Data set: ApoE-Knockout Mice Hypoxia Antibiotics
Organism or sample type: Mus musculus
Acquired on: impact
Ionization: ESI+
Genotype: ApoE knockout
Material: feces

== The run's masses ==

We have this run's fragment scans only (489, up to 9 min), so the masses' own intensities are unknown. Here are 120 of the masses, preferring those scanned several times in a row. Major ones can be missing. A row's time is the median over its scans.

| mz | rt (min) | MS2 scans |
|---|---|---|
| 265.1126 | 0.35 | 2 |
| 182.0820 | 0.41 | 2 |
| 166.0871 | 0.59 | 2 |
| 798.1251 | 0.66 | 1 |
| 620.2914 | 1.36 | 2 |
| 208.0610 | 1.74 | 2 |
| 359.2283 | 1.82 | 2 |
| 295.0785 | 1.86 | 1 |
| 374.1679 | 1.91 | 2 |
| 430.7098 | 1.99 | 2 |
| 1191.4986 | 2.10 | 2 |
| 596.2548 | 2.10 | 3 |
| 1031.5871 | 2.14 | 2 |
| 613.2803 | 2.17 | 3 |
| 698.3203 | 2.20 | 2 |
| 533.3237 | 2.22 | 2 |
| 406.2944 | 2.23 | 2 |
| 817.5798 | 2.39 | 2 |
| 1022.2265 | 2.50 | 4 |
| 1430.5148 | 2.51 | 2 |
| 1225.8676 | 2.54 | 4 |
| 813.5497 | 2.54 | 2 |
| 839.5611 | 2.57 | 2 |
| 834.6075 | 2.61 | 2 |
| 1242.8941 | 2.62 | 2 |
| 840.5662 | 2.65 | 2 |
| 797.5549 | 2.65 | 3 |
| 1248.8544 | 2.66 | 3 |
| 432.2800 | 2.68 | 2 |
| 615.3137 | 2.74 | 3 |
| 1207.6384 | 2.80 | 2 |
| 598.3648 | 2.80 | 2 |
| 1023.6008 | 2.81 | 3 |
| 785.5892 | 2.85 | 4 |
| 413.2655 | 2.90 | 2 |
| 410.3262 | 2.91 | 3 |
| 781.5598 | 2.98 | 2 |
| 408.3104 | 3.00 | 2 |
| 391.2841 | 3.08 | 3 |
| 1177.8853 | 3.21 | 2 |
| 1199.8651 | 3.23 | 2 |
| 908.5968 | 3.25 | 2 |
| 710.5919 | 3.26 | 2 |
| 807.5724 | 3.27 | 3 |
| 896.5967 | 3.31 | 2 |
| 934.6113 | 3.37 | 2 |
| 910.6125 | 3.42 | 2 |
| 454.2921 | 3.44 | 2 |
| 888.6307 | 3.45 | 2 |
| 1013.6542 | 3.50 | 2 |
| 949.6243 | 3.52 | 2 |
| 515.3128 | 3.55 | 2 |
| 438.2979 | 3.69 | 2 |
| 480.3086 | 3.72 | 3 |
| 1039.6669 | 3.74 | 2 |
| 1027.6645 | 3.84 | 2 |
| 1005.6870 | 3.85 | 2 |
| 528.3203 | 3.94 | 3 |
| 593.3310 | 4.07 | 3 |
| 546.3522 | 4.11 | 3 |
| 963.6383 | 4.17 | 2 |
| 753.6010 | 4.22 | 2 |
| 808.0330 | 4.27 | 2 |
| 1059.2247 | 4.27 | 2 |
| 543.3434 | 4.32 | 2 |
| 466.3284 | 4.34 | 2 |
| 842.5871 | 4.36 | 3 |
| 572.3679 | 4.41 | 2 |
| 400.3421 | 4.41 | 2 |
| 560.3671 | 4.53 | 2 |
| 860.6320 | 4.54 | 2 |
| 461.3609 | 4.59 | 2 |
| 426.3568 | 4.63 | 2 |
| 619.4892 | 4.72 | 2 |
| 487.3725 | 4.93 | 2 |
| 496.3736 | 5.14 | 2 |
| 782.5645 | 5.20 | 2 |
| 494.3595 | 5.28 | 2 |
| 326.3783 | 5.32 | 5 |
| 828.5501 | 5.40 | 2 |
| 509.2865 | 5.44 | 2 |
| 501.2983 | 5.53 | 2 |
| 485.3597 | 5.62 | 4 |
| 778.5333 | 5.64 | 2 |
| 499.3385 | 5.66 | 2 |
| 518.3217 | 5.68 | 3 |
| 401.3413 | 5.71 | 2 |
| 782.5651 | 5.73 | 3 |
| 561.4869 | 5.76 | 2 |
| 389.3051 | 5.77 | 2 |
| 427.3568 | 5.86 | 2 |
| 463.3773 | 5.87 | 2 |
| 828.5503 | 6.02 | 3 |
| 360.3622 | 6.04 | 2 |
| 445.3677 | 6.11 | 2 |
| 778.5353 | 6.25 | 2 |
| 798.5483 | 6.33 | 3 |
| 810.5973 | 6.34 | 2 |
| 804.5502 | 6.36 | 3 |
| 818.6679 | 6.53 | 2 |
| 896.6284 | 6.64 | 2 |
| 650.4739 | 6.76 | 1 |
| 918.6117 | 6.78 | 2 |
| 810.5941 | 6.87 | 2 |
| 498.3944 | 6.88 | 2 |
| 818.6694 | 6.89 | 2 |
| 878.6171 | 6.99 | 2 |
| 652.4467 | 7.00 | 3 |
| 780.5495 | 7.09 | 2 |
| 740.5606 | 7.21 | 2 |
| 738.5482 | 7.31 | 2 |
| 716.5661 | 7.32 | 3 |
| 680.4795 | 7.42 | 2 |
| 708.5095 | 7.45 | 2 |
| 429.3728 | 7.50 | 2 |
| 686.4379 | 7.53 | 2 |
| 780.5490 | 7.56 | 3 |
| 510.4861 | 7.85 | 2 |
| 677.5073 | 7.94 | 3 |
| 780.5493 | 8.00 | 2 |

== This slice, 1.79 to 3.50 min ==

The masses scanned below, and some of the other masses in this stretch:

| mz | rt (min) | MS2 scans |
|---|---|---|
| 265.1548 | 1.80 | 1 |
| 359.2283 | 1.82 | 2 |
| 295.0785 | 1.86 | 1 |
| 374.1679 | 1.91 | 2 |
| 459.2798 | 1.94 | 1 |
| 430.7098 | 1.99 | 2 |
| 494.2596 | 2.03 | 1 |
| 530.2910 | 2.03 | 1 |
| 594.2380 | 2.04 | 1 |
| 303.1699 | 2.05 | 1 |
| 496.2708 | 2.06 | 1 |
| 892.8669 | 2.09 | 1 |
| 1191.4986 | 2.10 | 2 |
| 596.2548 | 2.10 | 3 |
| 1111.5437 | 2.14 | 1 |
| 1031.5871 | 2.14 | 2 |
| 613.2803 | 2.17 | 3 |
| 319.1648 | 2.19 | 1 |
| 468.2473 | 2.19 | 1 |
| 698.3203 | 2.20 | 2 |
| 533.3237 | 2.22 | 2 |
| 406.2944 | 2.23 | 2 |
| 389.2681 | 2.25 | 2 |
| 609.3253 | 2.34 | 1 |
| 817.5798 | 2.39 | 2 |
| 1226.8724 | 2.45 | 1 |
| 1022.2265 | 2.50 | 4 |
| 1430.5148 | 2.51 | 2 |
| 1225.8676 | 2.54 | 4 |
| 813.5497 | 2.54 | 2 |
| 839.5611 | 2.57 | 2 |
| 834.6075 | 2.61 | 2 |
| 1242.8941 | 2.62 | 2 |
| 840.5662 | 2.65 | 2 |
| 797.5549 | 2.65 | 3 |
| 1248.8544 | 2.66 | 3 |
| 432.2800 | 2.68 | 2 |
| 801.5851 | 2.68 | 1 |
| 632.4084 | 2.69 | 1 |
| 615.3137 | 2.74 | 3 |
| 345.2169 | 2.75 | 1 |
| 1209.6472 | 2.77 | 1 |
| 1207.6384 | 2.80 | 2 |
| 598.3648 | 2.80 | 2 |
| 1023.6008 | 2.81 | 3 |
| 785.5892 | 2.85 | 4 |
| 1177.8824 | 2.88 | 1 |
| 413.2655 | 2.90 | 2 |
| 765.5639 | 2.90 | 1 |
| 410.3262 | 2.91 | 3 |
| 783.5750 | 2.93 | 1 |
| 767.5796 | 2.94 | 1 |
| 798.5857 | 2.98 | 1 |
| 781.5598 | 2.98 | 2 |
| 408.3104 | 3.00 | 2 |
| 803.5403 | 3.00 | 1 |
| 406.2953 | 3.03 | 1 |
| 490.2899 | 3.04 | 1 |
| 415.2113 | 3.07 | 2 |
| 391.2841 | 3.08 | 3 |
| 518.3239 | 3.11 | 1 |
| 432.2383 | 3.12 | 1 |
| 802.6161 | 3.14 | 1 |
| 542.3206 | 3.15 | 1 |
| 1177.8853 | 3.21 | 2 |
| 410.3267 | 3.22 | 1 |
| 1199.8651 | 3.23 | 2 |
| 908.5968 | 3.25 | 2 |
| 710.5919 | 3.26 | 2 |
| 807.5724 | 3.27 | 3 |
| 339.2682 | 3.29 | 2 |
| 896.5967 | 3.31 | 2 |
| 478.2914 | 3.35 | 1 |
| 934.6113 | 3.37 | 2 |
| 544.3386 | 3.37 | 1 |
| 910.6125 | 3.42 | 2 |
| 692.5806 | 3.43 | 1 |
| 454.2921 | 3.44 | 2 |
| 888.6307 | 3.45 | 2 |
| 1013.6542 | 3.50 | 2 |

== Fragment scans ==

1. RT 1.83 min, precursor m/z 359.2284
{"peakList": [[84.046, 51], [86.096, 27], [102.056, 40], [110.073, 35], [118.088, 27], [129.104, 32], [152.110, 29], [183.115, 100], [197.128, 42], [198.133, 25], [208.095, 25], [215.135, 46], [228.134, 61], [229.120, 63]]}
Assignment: Tentative composition C16H31N4O5+. Confidence 0.52.
Peak assignments:
  84.046 C4H6NO+
  86.096 C5H12N+
  102.056 C4H8NO2+
  118.088 C5H12NO2+
  129.104 C6H13N2O+
  183.115 C9H15N2O2+
  197.128 C10H17N2O2+
  208.095 C6H14N3O5+
  228.134 C10H18N3O3+
  229.120 C10H17N2O4+

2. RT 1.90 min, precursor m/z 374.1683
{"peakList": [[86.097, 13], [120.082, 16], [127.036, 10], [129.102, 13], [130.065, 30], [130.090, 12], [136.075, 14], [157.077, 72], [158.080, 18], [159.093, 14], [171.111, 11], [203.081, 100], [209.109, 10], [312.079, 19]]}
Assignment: Low-mass fragments fit 120.082 C8H10N+, 86.097 C5H12N+.

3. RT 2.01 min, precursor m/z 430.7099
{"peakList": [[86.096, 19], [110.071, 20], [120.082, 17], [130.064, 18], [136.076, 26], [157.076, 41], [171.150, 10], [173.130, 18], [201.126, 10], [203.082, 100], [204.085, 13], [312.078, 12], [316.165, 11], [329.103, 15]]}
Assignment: Low-mass fragments fit 120.082 C8H10N+, 86.096 C5H12N+.

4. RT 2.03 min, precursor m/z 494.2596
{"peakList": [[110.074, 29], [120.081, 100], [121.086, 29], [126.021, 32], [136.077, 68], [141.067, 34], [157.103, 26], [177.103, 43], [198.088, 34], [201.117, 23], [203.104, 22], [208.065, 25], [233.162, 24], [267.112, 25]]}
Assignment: Tentative composition C23H36N5O7+. A better scan would help confirm this. Confidence 0.78.
Peak assignments:
  120.081 C8H10N+
  136.077 C8H10NO+
  141.067 C6H9N2O2+
  157.103 C12H13+
  177.103 C10H13N2O+
  198.088 C8H12N3O3+
  203.104 C8H15N2O4+
  233.162 C9H21N4O3+

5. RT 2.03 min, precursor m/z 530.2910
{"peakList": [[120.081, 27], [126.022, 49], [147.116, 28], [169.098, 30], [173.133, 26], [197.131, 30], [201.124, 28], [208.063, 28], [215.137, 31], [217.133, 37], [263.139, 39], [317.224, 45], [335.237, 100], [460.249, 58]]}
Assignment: Low-mass fragments fit 173.133 C13H17+, 120.081 C8H10N+.

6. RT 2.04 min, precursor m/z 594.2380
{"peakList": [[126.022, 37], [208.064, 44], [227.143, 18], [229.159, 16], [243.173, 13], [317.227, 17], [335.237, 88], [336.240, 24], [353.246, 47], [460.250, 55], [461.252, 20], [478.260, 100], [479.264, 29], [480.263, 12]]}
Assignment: C26H44NO10S2+; most likely C26H43NO10S2 as [M+H]+. No structure assigned. Confidence 0.86. Class: Steroids and steroid derivatives.
Peak assignments:
  126.022 C2H8NO3S+
  208.064 C7H14NO4S+
  227.143 C16H19O+
  229.159 C16H21O+
  243.173 C17H23O+
  317.227 C24H29+
  335.237 C24H31O+
  353.246 C24H33O2+
Structure candidates for C26H43NO10S2 [M+H]+, most likely first:
  CC(CCC(=O)NCCS(=O)(=O)O)C1CCC2C3C(=O)CC4CC(OS(=O)(=O)O)CCC4(C)C3CC(O)C12C (in silico), p=0.04
  CC(CCC(=O)NCCS(=O)(=O)O)C1CCC2C3C(OS(=O)(=O)O)CC4CC(=O)CCC4(C)C3CC(O)C12C (in silico), p=0.03
  CC(CCC(=O)NCCS(=O)(=O)O)C1CCC2C3C(O)CC4CC(=O)CCC4(C)C3CC(OS(=O)(=O)O)C12C (in silico), p=0.03
  something else, p=0.90

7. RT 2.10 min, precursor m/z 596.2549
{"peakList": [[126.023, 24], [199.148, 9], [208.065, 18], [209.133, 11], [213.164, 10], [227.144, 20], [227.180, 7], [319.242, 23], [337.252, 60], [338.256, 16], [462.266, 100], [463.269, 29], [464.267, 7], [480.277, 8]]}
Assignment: Tentatively 3-Sulfocholyltaurine, CC(CCC(=O)NCCS(=O)(=O)O)C1CCC2C3C(O)CC4CC(OS(=O)(=O)O)CCC4(C)C3CC(O)C12C or a related isomer (C26H45NO10S2, [M+H]+). Confidence 0.53. Class: Steroids and steroid derivatives.
Peak assignments:
  126.023 C2H8NO3S+
  199.148 C15H19+
  208.065 C7H14NO4S+
  209.133 C16H17+
  213.164 C16H21+
  227.144 C16H19O+
  227.180 C17H23+
  319.242 C24H31+
  337.252 C24H33O+
Structure candidates for C26H45NO10S2 [M+H]+, most likely first:
  3-Sulfocholyltaurine, CC(CCC(=O)NCCS(=O)(=O)O)C1CCC2C3C(O)CC4CC(OS(=O)(=O)O)CCC4(C)C3CC(O)C12C, p=0.40
  CC(CCC(=O)NCCS(=O)(=O)O)C1CCC2C3C(OS(=O)(=O)O)CC4CC(O)CCC4(C)C3CC(O)C12C, p=0.13
  CC(CCC(=O)NCCS(=O)(=O)O)C1CCC2C3C(OS(=O)(=O)O)C(O)C4CC(O)CCC4(C)C3CCC12C, p=0.06
  something else, p=0.41

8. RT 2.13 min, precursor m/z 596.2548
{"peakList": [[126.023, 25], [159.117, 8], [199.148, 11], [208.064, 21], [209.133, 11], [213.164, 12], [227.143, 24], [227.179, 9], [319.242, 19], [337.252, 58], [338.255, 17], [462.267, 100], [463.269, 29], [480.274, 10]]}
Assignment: Tentatively 3-Sulfocholyltaurine, CC(CCC(=O)NCCS(=O)(=O)O)C1CCC2C3C(O)CC4CC(OS(=O)(=O)O)CCC4(C)C3CC(O)C12C or a related isomer (C26H45NO10S2, [M+H]+). Confidence 0.53. Class: Steroids and steroid derivatives.
Peak assignments:
  126.023 C2H8NO3S+
  159.117 C12H15+
  199.148 C15H19+
  208.064 C7H14NO4S+
  209.133 C16H17+
  213.164 C16H21+
  227.143 C16H19O+
  227.179 C17H23+
  319.242 C24H31+
  337.252 C24H33O+
Structure candidates for C26H45NO10S2 [M+H]+, most likely first:
  3-Sulfocholyltaurine, CC(CCC(=O)NCCS(=O)(=O)O)C1CCC2C3C(O)CC4CC(OS(=O)(=O)O)CCC4(C)C3CC(O)C12C, p=0.40
  CC(CCC(=O)NCCS(=O)(=O)O)C1CCC2C3C(OS(=O)(=O)O)CC4CC(O)CCC4(C)C3CC(O)C12C, p=0.13
  CC(CCC(=O)NCCS(=O)(=O)O)C1CCC2C3C(OS(=O)(=O)O)C(O)C4CC(O)CCC4(C)C3CCC12C, p=0.06
  something else, p=0.41

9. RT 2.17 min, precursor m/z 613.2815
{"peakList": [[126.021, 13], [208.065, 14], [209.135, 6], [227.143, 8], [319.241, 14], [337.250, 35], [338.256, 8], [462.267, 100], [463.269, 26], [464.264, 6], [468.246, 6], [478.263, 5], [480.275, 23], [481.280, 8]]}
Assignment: Comes out with scan 7, and the two masses fit one molecule, C26H45NO10S2, as [M+H]+ there and [M+NH4]+ here. Tentatively 3-Sulfocholyltaurine, CC(CCC(=O)NCCS(=O)(=O)O)C1CCC2C3C(O)CC4CC(OS(=O)(=O)O)CCC4(C)C3CC(O)C12C or a related isomer (C26H45NO10S2, [M+NH4]+). Confidence 0.52. Class: Steroids and steroid derivatives.
Peak assignments:
  126.021 C2H8NO3S+
  208.065 C7H14NO4S+
  209.135 C13H21S+
  227.143 C16H19O+
  464.264 C25H38NO7+
Structure candidates for C26H45NO10S2 [M+NH4]+, most likely first:
  3-Sulfocholyltaurine, CC(CCC(=O)NCCS(=O)(=O)O)C1CCC2C3C(O)CC4CC(OS(=O)(=O)O)CCC4(C)C3CC(O)C12C, p=0.28
  CC(CCC(=O)NCCS(=O)(=O)O)C1CCC2C3C(OS(=O)(=O)O)CC4CC(O)CCC4(C)C3CC(O)C12C, p=0.14
  CC(CCC(=O)NCCS(=O)(=O)O)C1CCC2C3C(O)CC4CC(O)CCC4(C)C3CC(OS(=O)(=O)O)C12C (in silico), p=0.03
  something else, p=0.55

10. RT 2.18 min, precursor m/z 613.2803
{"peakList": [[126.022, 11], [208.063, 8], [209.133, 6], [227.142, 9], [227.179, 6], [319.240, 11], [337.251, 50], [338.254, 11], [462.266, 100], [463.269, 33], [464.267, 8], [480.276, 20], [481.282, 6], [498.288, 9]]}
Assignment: Comes out with scan 7, and the two masses fit one molecule, C26H45NO10S2, as [M+H]+ there and [M+NH4]+ here. Tentatively 3-Sulfocholyltaurine, CC(CCC(=O)NCCS(=O)(=O)O)C1CCC2C3C(O)CC4CC(OS(=O)(=O)O)CCC4(C)C3CC(O)C12C or a related isomer (C26H45NO10S2, [M+NH4]+). Confidence 0.52. Class: Steroids and steroid derivatives.
Peak assignments:
  126.022 C2H8NO3S+
  208.063 C7H14NO4S+
  227.142 C16H19O+
  227.179 C17H23+
Structure candidates for C26H45NO10S2 [M+NH4]+, most likely first:
  3-Sulfocholyltaurine, CC(CCC(=O)NCCS(=O)(=O)O)C1CCC2C3C(O)CC4CC(OS(=O)(=O)O)CCC4(C)C3CC(O)C12C, p=0.28
  CC(CCC(=O)NCCS(=O)(=O)O)C1CCC2C3C(OS(=O)(=O)O)CC4CC(O)CCC4(C)C3CC(O)C12C, p=0.14
  CC(CCC(=O)NCCS(=O)(=O)O)C1CCC2C3C(O)CC4CC(O)CCC4(C)C3CC(OS(=O)(=O)O)C12C (in silico), p=0.03
  something else, p=0.55

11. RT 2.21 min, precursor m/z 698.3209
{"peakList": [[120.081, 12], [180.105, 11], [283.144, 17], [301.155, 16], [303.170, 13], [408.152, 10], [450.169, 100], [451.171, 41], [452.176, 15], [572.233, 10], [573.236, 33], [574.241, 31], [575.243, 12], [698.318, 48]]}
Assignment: C35H48N5O8S+; most likely C35H47N5O8S as [M+H]+. No structure assigned. A better scan would help confirm this. Confidence 0.79.
Peak assignments:
  120.081 C8H10N+
  180.105 C7H18NO2S+
  303.170 C17H23N2O3+
  572.233 C30H38NO8S+
  698.318 C35H48N5O8S+ precursor

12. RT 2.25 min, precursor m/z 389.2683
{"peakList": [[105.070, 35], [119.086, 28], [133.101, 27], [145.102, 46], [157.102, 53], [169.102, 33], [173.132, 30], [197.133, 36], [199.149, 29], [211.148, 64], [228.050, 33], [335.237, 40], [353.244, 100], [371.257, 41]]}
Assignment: Ion formula C24H37O4+; adduct and structure open. Confidence 1.00. Class: Steroids and steroid derivatives.
Peak assignments:
  105.070 C8H9+
  119.086 C9H11+
  133.101 C10H13+
  145.102 C11H13+
  157.102 C12H13+
  169.102 C13H13+
  173.132 C13H17+
  197.133 C15H17+
  199.149 C15H19+
  211.148 C16H19+
  335.237 C24H31O+ (3 H2O lost)
  371.257 C24H35O3+ (H2O lost)

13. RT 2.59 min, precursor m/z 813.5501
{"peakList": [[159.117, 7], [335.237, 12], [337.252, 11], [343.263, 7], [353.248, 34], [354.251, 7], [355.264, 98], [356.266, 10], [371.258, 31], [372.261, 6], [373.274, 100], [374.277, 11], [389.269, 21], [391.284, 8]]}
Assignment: Tentative composition C48H77O10+. A better scan would help confirm this. Confidence 0.89.
Peak assignments:
  159.117 C12H15+
  335.237 C24H31O+
  337.252 C24H33O+
  343.263 C23H35O2+
  353.248 C24H33O2+
  355.264 C24H35O2+
  371.258 C24H35O3+
  373.274 C24H37O3+
  389.269 C24H37O4+
  391.284 C24H39O4+
Structure candidates for C24H38O5 [2M+H]+, most likely first:
  CC(CCC(=O)O)C1CCC2C3C(O)C(=O)C4CC(O)CCC4(C)C3CCC12C, p=0.11
  something else, p=0.89

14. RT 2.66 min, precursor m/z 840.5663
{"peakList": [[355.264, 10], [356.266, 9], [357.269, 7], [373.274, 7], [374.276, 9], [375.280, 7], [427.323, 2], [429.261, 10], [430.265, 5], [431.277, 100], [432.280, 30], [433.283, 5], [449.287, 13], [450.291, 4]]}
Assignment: Tentative composition C48H80NaO10+. What was isolated is the M+1 isotope of that ion. Confidence 0.88.

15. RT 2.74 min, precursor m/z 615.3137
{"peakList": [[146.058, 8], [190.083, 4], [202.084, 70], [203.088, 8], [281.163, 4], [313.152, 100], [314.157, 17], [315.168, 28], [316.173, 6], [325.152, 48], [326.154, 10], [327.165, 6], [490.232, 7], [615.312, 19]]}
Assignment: Tentatively Urobilinogen, CCC1=C(C)C(Cc2[nH]c(Cc3[nH]c(CC4NC(=O)C(C)=C4CC)c(C)c3CCC(=O)O)c(CCC(=O)O)c2C)NC1=O (C33H44N4O6, [M+Na]+). Confidence 0.56. Class: Tetrapyrroles and derivatives.
Peak assignments:
  146.058 C7H9NNaO+
  615.312 C33H44N4NaO6+ precursor
Structure candidates for C33H44N4O6 [M+Na]+, most likely first:
  Urobilinogen, CCC1=C(C)C(Cc2[nH]c(Cc3[nH]c(CC4NC(=O)C(C)=C4CC)c(C)c3CCC(=O)O)c(CCC(=O)O)c2C)NC1=O, p=0.56
  CCC1=C(C)C(Cc2[nH]c(Cc3[nH]c(CC4NC(=O)C(CC)=C4C)c(C)c3CCC(=O)O)c(CCC(=O)O)c2C)NC1=O, p=0.16
  something else, p=0.28

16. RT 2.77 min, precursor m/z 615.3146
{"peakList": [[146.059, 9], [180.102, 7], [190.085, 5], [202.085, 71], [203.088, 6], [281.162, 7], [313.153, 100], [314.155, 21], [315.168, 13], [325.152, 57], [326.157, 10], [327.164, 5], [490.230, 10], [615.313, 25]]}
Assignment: Likely Urobilinogen, CCC1=C(C)C(Cc2[nH]c(Cc3[nH]c(CC4NC(=O)C(C)=C4CC)c(C)c3CCC(=O)O)c(CCC(=O)O)c2C)NC1=O (C33H44N4O6, [M+Na]+). Confidence 0.72.
Peak assignments:
  146.059 C7H9NNaO+
  180.102 C10H14NO2+
  190.085 C9H13NNaO2+
  202.085 C10H13NNaO2+
  490.230 C26H33N3NaO5+
  615.313 C33H44N4NaO6+ precursor
Structure candidates for C33H44N4O6 [M+Na]+, most likely first:
  Urobilinogen, CCC1=C(C)C(Cc2[nH]c(Cc3[nH]c(CC4NC(=O)C(C)=C4CC)c(C)c3CCC(=O)O)c(CCC(=O)O)c2C)NC1=O, p=0.72
  CCC1=C(C)C(Cc2[nH]c(Cc3[nH]c(CC4NC(=O)C(CC)=C4C)c(C)c3CCC(=O)O)c(CCC(=O)O)c2C)NC1=O, p=0.08
  something else, p=0.20

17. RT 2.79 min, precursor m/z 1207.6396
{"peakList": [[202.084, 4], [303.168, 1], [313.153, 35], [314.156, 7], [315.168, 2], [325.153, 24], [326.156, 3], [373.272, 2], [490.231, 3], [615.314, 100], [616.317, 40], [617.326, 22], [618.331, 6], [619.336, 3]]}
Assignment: Comes out with scan 16, and the two masses fit one molecule, C33H44N4O6, as [M+Na]+ there and [2M+Na]+ here. The ion is then C66H88N8NaO12+.

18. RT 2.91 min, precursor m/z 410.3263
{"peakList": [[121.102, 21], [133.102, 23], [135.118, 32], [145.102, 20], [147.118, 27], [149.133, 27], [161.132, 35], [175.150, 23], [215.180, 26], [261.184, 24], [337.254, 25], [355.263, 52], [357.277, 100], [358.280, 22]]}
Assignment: [M+NH4]+ of C24H40O4; probably Deoxycholic acid, CC(CCC(=O)O)C1CCC2C3CCC4CC(O)CCC4(C)C3CC(O)C12C or a near isomer. Confidence 0.85. Class: Steroids and steroid derivatives.
Peak assignments:
  121.102 C9H13+
  133.102 C10H13+
  135.118 C10H15+
  145.102 C11H13+
  147.118 C11H15+
  149.133 C11H17+
  161.132 C12H17+
  175.150 C13H19+
  215.180 C16H23+
  357.277 C24H37O2+ (2 H2O + NH3 lost)
Structure candidates for C24H40O4 [M+NH4]+, most likely first:
  Deoxycholic acid, CC(CCC(=O)O)C1CCC2C3CCC4CC(O)CCC4(C)C3CC(O)C12C, p=0.28
  Hyodeoxycholic acid, CC(CCC(=O)O)C1CCC2C3CC(O)C4CC(O)CCC4(C)C3CCC12C, p=0.12
  ChenoDeoxyCholic acid, CC(CCC(=O)O)C1CCC2C3C(O)CC4CC(O)CCC4(C)C3CCC12C, p=0.08
  3beta,4beta-Dihydroxy-5beta-cholan-24-oic acid, CC(CCC(=O)O)C1CCC2C3CCC4C(O)C(O)CCC4(C)C3CCC12C, p=0.07
  CC(CCC(=O)O)C1CCC2C3CCC4CCC(O)C(O)C4(C)C3CCC12C, p=0.05
  something else, p=0.40

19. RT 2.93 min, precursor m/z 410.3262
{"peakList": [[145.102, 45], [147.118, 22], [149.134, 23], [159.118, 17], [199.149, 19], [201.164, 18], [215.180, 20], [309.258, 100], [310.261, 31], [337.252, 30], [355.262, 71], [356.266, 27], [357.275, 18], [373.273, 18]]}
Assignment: Tentatively Deoxycholic acid, CC(CCC(=O)O)C1CCC2C3CCC4CC(O)CCC4(C)C3CC(O)C12C or a related isomer (C24H40O4, [M+NH4]+). Confidence 0.65. Class: Steroids and steroid derivatives.
Peak assignments:
  145.102 C11H13+
  147.118 C11H15+
  149.134 C11H17+
  159.118 C12H15+
  199.149 C15H19+
  201.164 C15H21+
  215.180 C16H23+
  309.258 C23H33+
Structure candidates for C24H40O4 [M+NH4]+, most likely first:
  Deoxycholic acid, CC(CCC(=O)O)C1CCC2C3CCC4CC(O)CCC4(C)C3CC(O)C12C, p=0.06
  CC(CCC(=O)O)C1CCC2C3CCC4CC(O)CCC4(C)C3C(O)CC12C, p=0.05
  11beta,12beta-Dihydroxy-5beta-cholan-24-oic Acid, CC(CCC(=O)O)C1CCC2C3CCC4CCCCC4(C)C3C(O)C(O)C12C, p=0.04
  3-keto Petromyzonol, CC(CCCO)C1CCC2C3C(O)CC4CC(=O)CCC4(C)C3CC(O)C12C, p=0.04
  CC(CCC(=O)O)C1CC(O)C2C3CCC4CC(O)CCC4(C)C3CCC12C, p=0.03
  something else, p=0.78

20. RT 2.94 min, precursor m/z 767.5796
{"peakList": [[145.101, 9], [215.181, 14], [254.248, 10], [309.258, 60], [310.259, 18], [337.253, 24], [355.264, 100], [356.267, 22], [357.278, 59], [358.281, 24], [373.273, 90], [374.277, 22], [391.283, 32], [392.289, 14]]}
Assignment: Tentatively CC(CCC(=O)OC1CCC2(C)C(C1)CC(O)C1C2CCC2(C)C(C(C)CCC(=O)O)CCC12)C1CCC2C3C(O)CC4CC(O)CCC4(C)C3CCC12C or a related isomer (C48H78O7, [M+H]+). Confidence 0.52. Class: Steroids and steroid derivatives.
Peak assignments:
  145.101 C11H13+
  215.181 C16H23+
  309.258 C23H33+
  337.253 C24H33O+
  355.264 C24H35O2+
  357.278 C24H37O2+
  373.273 C24H37O3+
  391.283 C24H39O4+
Structure candidates for C48H78O7 [M+H]+, most likely first:
  CC(CCC(=O)OC1CCC2(C)C(CCC3C2CC(O)C2(C)C(C(C)CCC(=O)O)CCC32)C1)C1CCC2C3CCC4CC(O)CCC4(C)C3CC(O)C12C, p=0.10
  CC(CCC(=O)OC1CCC2(C)C(C1)CC(O)C1C2CCC2(C)C(C(C)CCC(=O)O)CCC12)C1CCC2C3C(O)CC4CC(O)CCC4(C)C3CCC12C, p=0.10
  CC(CCC(=O)O)C1CCC2C3C(O)CC4CC(OC(=O)CCC(C)C5CCC6C7CCC8CC(O)CCC8(C)C7CC(O)C56C)CCC4(C)C3CCC12C, p=0.04
  CC(CCC(=O)OC1CCC2(C)C(CCC3C2CC(O)C2(C)C(C(C)CCC(=O)O)CCC32)C1)C1CCC2C3C(O)CC4CC(O)CCC4(C)C3CCC12C, p=0.03
  something else, p=0.73

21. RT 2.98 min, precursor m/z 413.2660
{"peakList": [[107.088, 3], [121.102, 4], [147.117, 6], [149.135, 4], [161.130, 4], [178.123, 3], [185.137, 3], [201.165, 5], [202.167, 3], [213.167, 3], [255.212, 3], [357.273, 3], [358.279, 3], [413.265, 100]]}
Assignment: Ion formula C24H38NaO4+; adduct and structure open.

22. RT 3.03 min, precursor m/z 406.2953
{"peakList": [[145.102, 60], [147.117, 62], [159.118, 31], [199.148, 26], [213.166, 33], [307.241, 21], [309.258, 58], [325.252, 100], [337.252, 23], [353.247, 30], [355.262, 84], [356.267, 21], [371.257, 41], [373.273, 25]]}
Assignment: C24H40NO4+; most likely C24H36O4 as [M+NH4]+. No structure assigned. Confidence 0.86. Class: Steroids and steroid derivatives.
Peak assignments:
  145.102 C11H13+
  147.117 C11H15+
  159.118 C12H15+
  199.148 C15H19+
  213.166 C16H21+
  307.241 C23H31+
  309.258 C23H33+
  325.252 C23H33O+
  353.247 C24H33O2+ (2 H2O + NH3 lost)
  371.257 C24H35O3+ (H2O + NH3 lost)
Structure candidates, most likely first:
  3,12-Diketocholanic acid, CC(CCC(=O)O)C1CCC2C3CCC4CC(=O)CCC4(C)C3CC(=O)C12C as [M+NH4]+, p=0.49
  CC(CCC(N)=O)C1CCC2C3C(O)CC4CC(O)CCC4(C)C3CC(=O)C12C as [M+H]+, p=0.04
  7,12-Dioxo-5beta-cholan-24-oic acid, CC(CCC(=O)O)C1CCC2C3C(=O)CC4CCCCC4(C)C3CC(=O)C12C as [M+NH4]+, p=0.03
  something else, p=0.44

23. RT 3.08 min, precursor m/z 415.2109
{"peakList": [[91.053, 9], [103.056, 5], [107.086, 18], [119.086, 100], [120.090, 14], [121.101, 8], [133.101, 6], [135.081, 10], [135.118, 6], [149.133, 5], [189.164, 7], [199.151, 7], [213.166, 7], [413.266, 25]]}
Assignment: Tentative composition C24H31O6+. Confidence 0.88.
Peak assignments:
  91.053 C7H7+
  103.056 C8H7+
  107.086 C8H11+
  119.086 C9H11+
  121.101 C9H13+
  133.101 C10H13+
  135.081 C9H11O+
  135.118 C10H15+
  149.133 C11H17+
  189.164 C14H21+
  213.166 C16H21+

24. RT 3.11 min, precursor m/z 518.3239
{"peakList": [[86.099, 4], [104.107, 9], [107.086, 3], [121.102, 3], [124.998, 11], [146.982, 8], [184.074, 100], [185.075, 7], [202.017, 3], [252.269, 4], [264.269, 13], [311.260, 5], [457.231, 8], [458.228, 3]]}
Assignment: Tentatively the lipid LPC 18:3 (C26H48NO7P, [M+H]+). Confidence 0.67.
Peak assignments:
  104.107 C5H14NO+
  184.074 C5H15NO4P+
  252.269 C17H34N+
  264.269 C18H34N+
  311.260 C19H35O3+

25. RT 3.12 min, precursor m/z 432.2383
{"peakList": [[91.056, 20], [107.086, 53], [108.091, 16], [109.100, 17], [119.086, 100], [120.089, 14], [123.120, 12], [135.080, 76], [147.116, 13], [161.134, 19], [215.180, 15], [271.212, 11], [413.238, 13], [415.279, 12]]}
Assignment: Tentative composition C24H34NO6+. Confidence 0.80.
Peak assignments:
  107.086 C8H11+
  119.086 C9H11+
  135.080 C9H11O+
  147.116 C11H15+
  161.134 C12H17+
  215.180 C16H23+

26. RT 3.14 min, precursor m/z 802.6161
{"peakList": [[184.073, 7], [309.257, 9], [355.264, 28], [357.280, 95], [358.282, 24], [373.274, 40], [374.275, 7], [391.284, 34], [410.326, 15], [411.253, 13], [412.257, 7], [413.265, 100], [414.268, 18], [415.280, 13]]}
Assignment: Ion formula C48H84NO8+; adduct and structure open. Another ion of the same compound would help confirm this. Confidence 0.98.
Peak assignments:
  309.257 C23H33+
  355.264 C24H35O2+
  357.280 C24H37O2+
  373.274 C24H37O3+
  391.284 C24H39O4+
  410.326 C24H44NO4+
  411.253 C26H35O4+

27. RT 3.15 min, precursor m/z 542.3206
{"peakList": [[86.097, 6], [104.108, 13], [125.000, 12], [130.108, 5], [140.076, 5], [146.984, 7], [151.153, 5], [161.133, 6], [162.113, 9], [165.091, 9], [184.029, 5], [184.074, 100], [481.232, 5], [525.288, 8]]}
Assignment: C28H49NO7P+; most likely C28H48NO7P as [M+H]+. No structure assigned. Confidence 0.78.
Peak assignments:
  86.097 C5H12N+
  104.108 C5H14NO+
  125.000 C2H6O4P+
  146.984 C4H4O4P+
  161.133 C12H17+
  162.113 C7H16NO3+
  165.091 C10H13O2+
  184.074 C5H15NO4P+

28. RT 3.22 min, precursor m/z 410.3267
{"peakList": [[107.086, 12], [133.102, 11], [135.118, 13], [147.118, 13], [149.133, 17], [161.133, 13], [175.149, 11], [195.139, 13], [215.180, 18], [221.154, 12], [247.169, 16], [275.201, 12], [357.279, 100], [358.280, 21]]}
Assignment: Tentative: Deoxycholic acid (C24H40O4, [M+NH4]+), C(CC(=O)O)C(C)C1CCC2C3CCC4CC(O)CCC4(C)C3CC(O)C12C, or a close isomer. Ambiguous: ChenoDeoxyCholic acid (CC(CCC(=O)O)C1CCC2C3C(O)CC4CC(O)CCC4(C)C3CCC12C) fits too. (Steroids and steroid derivatives).
Peak assignments:
  107.086 C8H11+
  133.102 C10H13+
  135.118 C10H15+
  147.118 C11H15+
  149.133 C11H17+
  161.133 C12H17+
  175.149 C13H19+
  195.139 C12H19O2+
  215.180 C16H23+
  221.154 C14H21O2+
  357.279 C24H37O2+ (2 H2O + NH3 lost)

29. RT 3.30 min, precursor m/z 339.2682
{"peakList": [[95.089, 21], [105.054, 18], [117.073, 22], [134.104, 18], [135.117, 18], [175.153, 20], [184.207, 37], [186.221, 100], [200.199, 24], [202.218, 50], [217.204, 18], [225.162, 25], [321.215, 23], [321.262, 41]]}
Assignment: Low-mass fragments fit 135.117 C10H15+, 105.054 C4H9O3+.

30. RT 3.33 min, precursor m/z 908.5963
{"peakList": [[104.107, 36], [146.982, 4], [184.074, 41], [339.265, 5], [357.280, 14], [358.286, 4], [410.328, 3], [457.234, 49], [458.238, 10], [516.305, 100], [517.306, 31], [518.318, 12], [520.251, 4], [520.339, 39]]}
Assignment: Tentative composition C48H88NNaO11P+. Another ion of the same compound would help confirm this. Confidence 0.72.
Peak assignments:
  104.107 C5H14NO+
  146.982 C2H5NaO4P+
  516.305 C24H48NNaO7P+

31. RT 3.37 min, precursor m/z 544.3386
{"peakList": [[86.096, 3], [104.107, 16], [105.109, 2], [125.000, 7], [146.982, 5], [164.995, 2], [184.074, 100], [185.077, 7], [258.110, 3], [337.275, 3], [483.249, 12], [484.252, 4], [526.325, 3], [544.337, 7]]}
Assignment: Likely the lipid LPC 20:4 (C28H50NO7P, [M+H]+). Confidence 0.73.
Peak assignments:
  104.107 C5H14NO+
  125.000 C2H6O4P+
  184.074 C5H15NO4P+
  544.337 C28H51NO7P+ precursor

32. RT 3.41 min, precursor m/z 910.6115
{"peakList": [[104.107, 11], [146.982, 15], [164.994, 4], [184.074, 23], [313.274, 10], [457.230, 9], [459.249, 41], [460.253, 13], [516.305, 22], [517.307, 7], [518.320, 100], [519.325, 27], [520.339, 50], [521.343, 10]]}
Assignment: Tentative composition C48H90NNaO11P+. Another ion of the same compound would help confirm this. Confidence 0.73.
Peak assignments:
  104.107 C5H14NO+
  146.982 C2H5NaO4P+
  313.274 C19H37O3+
  516.305 C24H48NNaO7P+
  518.320 C24H50NNaO7P+

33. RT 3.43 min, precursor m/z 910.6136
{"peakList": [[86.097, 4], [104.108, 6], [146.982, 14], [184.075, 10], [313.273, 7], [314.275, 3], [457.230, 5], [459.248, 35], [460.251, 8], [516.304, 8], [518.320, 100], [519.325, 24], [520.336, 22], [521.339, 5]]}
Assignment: Tentative composition C48H90NNaO11P+. Another ion of the same compound would help confirm this. Confidence 0.73.
Peak assignments:
  104.108 C5H14NO+
  146.982 C2H5NaO4P+
  313.273 C19H37O3+
  516.304 C24H48NNaO7P+
  518.320 C24H50NNaO7P+
  520.336 C24H52NNaO7P+

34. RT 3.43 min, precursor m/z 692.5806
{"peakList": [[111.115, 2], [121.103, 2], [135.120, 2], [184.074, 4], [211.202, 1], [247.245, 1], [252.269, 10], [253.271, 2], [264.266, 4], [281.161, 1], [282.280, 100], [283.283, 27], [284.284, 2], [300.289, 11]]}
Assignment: Tentative formulas, best first: C42H78NO6+, score 0.42.

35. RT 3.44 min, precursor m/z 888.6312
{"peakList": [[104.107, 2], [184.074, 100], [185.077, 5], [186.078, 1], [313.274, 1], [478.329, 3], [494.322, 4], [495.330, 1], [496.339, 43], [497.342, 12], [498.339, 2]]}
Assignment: C48H91NO11P+; most likely C48H90NO11P as [M+H]+. No structure assigned. Confidence 0.75.
Peak assignments:
  184.074 C5H15NO4P+
  496.339 C24H51NO7P+
Structure candidates for C48H90NO11P [M+H]+, most likely first:
  CCCCCCCCCCCCCCCCCCCC(=O)OCC(COP(=O)([O-])OCC[N+](C)(C)C)OC(=O)CCCCCCC1C(O)CC(=O)C1C=CC(O)CCCCC, p=0.04
  CCCCCCCCCCCCCCCCCCCC(=O)OC(COC(=O)CCCCCCC1C(O)CC(=O)C1C=CC(O)CCCCC)COP(=O)([O-])OCC[N+](C)(C)C, p=0.04
  CCCCCCCCCCCCCCCC(=O)OCC(COP(=O)([O-])OCC[N+](C)(C)C)OC(=O)CCCCCCCCCCC1C(=O)CC(O)C1C=CC(O)CCCCC (in silico), p=0.03
  something else, p=0.89

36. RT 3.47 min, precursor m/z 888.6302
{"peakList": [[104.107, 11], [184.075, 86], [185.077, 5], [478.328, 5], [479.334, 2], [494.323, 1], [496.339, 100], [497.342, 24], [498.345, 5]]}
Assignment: C48H91NO11P+; most likely C48H90NO11P as [M+H]+. No structure assigned. Confidence 0.75.
Peak assignments:
  104.107 C5H14NO+
  496.339 C24H51NO7P+
Structure candidates for C48H90NO11P [M+H]+, most likely first:
  CCCCCCCCCCCCCCCCCCCC(=O)OCC(COP(=O)([O-])OCC[N+](C)(C)C)OC(=O)CCCCCCC1C(O)CC(=O)C1C=CC(O)CCCCC, p=0.04
  CCCCCCCCCCCCCCCCCCCC(=O)OC(COC(=O)CCCCCCC1C(O)CC(=O)C1C=CC(O)CCCCC)COP(=O)([O-])OCC[N+](C)(C)C, p=0.04
  CCCCCCCCCCCCCCCC(=O)OCC(COP(=O)([O-])OCC[N+](C)(C)C)OC(=O)CCCCCCCCCCC1C(=O)CC(O)C1C=CC(O)CCCCC (in silico), p=0.03
  something else, p=0.89

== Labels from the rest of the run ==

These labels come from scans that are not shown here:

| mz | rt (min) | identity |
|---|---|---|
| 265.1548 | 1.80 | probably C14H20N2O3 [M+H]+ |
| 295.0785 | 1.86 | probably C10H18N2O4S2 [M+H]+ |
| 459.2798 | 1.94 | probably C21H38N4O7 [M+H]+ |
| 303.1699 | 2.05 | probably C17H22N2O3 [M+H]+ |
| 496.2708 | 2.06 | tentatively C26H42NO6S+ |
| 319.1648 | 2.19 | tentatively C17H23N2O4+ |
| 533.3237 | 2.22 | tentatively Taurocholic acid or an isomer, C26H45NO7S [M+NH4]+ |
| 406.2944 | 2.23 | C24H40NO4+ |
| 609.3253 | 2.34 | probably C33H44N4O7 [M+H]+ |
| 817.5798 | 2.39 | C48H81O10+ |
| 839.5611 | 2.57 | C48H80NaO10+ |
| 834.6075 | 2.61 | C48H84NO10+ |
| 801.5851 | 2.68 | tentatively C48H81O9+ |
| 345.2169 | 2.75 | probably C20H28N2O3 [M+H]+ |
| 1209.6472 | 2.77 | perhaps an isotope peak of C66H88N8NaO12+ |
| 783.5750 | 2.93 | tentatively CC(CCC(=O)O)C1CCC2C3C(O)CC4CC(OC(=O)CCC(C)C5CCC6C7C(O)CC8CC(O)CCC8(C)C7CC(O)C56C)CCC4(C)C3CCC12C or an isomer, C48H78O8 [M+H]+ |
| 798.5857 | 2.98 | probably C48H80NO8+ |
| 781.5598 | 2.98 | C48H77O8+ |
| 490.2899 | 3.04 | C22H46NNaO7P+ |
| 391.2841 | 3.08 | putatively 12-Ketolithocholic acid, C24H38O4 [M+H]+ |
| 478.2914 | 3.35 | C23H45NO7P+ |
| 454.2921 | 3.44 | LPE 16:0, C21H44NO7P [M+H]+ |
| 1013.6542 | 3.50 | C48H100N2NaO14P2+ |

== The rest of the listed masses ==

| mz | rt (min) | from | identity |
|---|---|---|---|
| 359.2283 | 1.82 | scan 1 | tentatively C16H31N4O5+ |
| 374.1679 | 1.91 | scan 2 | no label |
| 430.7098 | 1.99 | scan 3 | no label |
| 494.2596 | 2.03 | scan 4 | tentatively C23H36N5O7+ |
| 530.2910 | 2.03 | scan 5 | no label |
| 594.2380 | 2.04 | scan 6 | probably C26H43NO10S2 [M+H]+ |
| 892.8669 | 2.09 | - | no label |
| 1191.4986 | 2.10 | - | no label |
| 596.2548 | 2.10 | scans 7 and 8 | tentatively 3-Sulfocholyltaurine or an isomer, C26H45NO10S2 [M+H]+ |
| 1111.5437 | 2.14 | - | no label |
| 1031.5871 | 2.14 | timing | probably [2M+H]+ of the molecule that gives 533.3237 (tentatively Taurocholic acid or an isomer) |
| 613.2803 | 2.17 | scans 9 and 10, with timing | probably [M+NH4]+ of the molecule that gives 596.2548 (tentatively 3-Sulfocholyltaurine or an isomer) |
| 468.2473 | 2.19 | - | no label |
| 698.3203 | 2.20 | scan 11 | probably C35H47N5O8S [M+H]+ |
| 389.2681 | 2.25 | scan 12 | C24H37O4+ |
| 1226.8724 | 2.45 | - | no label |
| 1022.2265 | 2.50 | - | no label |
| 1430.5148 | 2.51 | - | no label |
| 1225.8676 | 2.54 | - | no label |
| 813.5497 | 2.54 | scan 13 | tentatively C48H77O10+ |
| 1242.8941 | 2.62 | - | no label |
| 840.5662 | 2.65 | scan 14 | perhaps an isotope peak of C48H80NaO10+ |
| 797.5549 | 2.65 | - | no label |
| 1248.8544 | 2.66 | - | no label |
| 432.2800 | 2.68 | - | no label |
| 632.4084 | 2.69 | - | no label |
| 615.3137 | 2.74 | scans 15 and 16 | likely Urobilinogen, C33H44N4O6 [M+Na]+ |
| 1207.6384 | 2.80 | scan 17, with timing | probably [2M+Na]+ of the molecule that gives 615.3137 (likely Urobilinogen) |
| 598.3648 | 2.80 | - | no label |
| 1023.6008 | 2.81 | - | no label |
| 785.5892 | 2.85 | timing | probably [2M+H]+ of the molecule that gives 410.3262 (likely Deoxycholic acid or an isomer) |
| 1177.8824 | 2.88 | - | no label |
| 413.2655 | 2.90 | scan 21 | probably C24H38NaO4+ |
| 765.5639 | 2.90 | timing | probably [M+H-H2O]+ of the molecule that gives 783.5750 (C48H78O8) |
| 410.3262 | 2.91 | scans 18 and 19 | likely Deoxycholic acid or an isomer, C24H40O4 [M+NH4]+ |
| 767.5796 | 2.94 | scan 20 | tentatively CC(CCC(=O)OC1CCC2(C)C(C1)CC(O)C1C2CCC2(C)C(C(C)CCC(=O)O)CCC12)C1CCC2C3C(O)CC4CC(O)CCC4(C)C3CCC12C or an isomer, C48H78O7 [M+H]+ |
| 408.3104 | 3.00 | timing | probably [M+NH4]+ of the molecule that gives 391.2841 (putatively 12-Ketolithocholic acid) |
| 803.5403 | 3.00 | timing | probably [2M+Na]+ of the molecule that gives 391.2841 (putatively 12-Ketolithocholic acid) |
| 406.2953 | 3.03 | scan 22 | probably C24H36O4 [M+NH4]+ |
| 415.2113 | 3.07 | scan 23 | tentatively C24H31O6+ |
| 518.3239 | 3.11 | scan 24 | tentatively LPC 18:3, C26H48NO7P [M+H]+ |
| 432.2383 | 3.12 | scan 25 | tentatively C24H34NO6+ |
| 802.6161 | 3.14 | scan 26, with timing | probably [2M+NH4]+ of the molecule that gives 410.3267 (tentatively Deoxycholic acid or an isomer) |
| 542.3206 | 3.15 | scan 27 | probably C28H48NO7P [M+H]+ |
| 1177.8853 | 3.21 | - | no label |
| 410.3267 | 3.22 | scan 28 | tentatively Deoxycholic acid or an isomer, C24H40O4 [M+NH4]+ |
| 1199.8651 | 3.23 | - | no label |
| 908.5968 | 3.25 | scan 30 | tentatively C48H88NNaO11P+ |
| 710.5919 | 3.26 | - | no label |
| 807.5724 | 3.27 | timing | probably [2M+Na]+ of the molecule that gives 410.3267 (tentatively Deoxycholic acid or an isomer) |
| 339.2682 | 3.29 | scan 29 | no label |
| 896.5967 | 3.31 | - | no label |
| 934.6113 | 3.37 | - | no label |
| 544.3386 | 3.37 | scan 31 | likely LPC 20:4, C28H50NO7P [M+H]+ |
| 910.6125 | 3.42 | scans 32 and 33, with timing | probably [M+Na]+ of the molecule that gives 888.6307 (C48H90NO11P) |
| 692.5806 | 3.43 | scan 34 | no label |
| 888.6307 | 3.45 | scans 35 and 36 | probably C48H90NO11P [M+H]+ |

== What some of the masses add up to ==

- At 2.10 min, 2 masses probably come from one molecule, tentatively 3-Sulfocholyltaurine or an isomer (C26H45NO10S2): 596.2548 [M+H]+ and 613.2803 [M+NH4]+.
- At 2.22 min, 2 masses probably come from one molecule, tentatively Taurocholic acid or an isomer (C26H45NO7S): 533.3237 [M+NH4]+ and 1031.5871 [2M+H]+.
- At 2.74 min, 2 masses probably come from one molecule, likely Urobilinogen (C33H44N4O6): 615.3137 [M+Na]+ and 1207.6384 [2M+Na]+.
- At 2.91 min, 2 masses probably come from one molecule, likely Deoxycholic acid or an isomer (C24H40O4): 410.3262 [M+NH4]+ and 785.5892 [2M+H]+.
- At 2.93 min, 2 masses probably come from one molecule, tentatively CC(CCC(=O)O)C1CCC2C3C(O)CC4CC(OC(=O)CCC(C)C5CCC6C7C(O)CC8CC(O)CCC8(C)C7CC(O)C56C)CCC4(C)C3CCC12C or an isomer (C48H78O8): 783.5750 [M+H]+ and 765.5639 [M+H-H2O]+.
- At 3.08 min, 3 masses probably come from one molecule, putatively 12-Ketolithocholic acid (C24H38O4): 391.2841 [M+H]+, 408.3104 [M+NH4]+ and 803.5403 [2M+Na]+.
- At 3.22 min, 3 masses probably come from one molecule, tentatively Deoxycholic acid or an isomer (C24H40O4): 410.3267 [M+NH4]+, 807.5724 [2M+Na]+ and 802.6161 [2M+NH4]+.
- At 3.45 min, 2 masses probably come from one molecule, C48H90NO11P: 888.6307 [M+H]+ and 910.6125 [M+Na]+.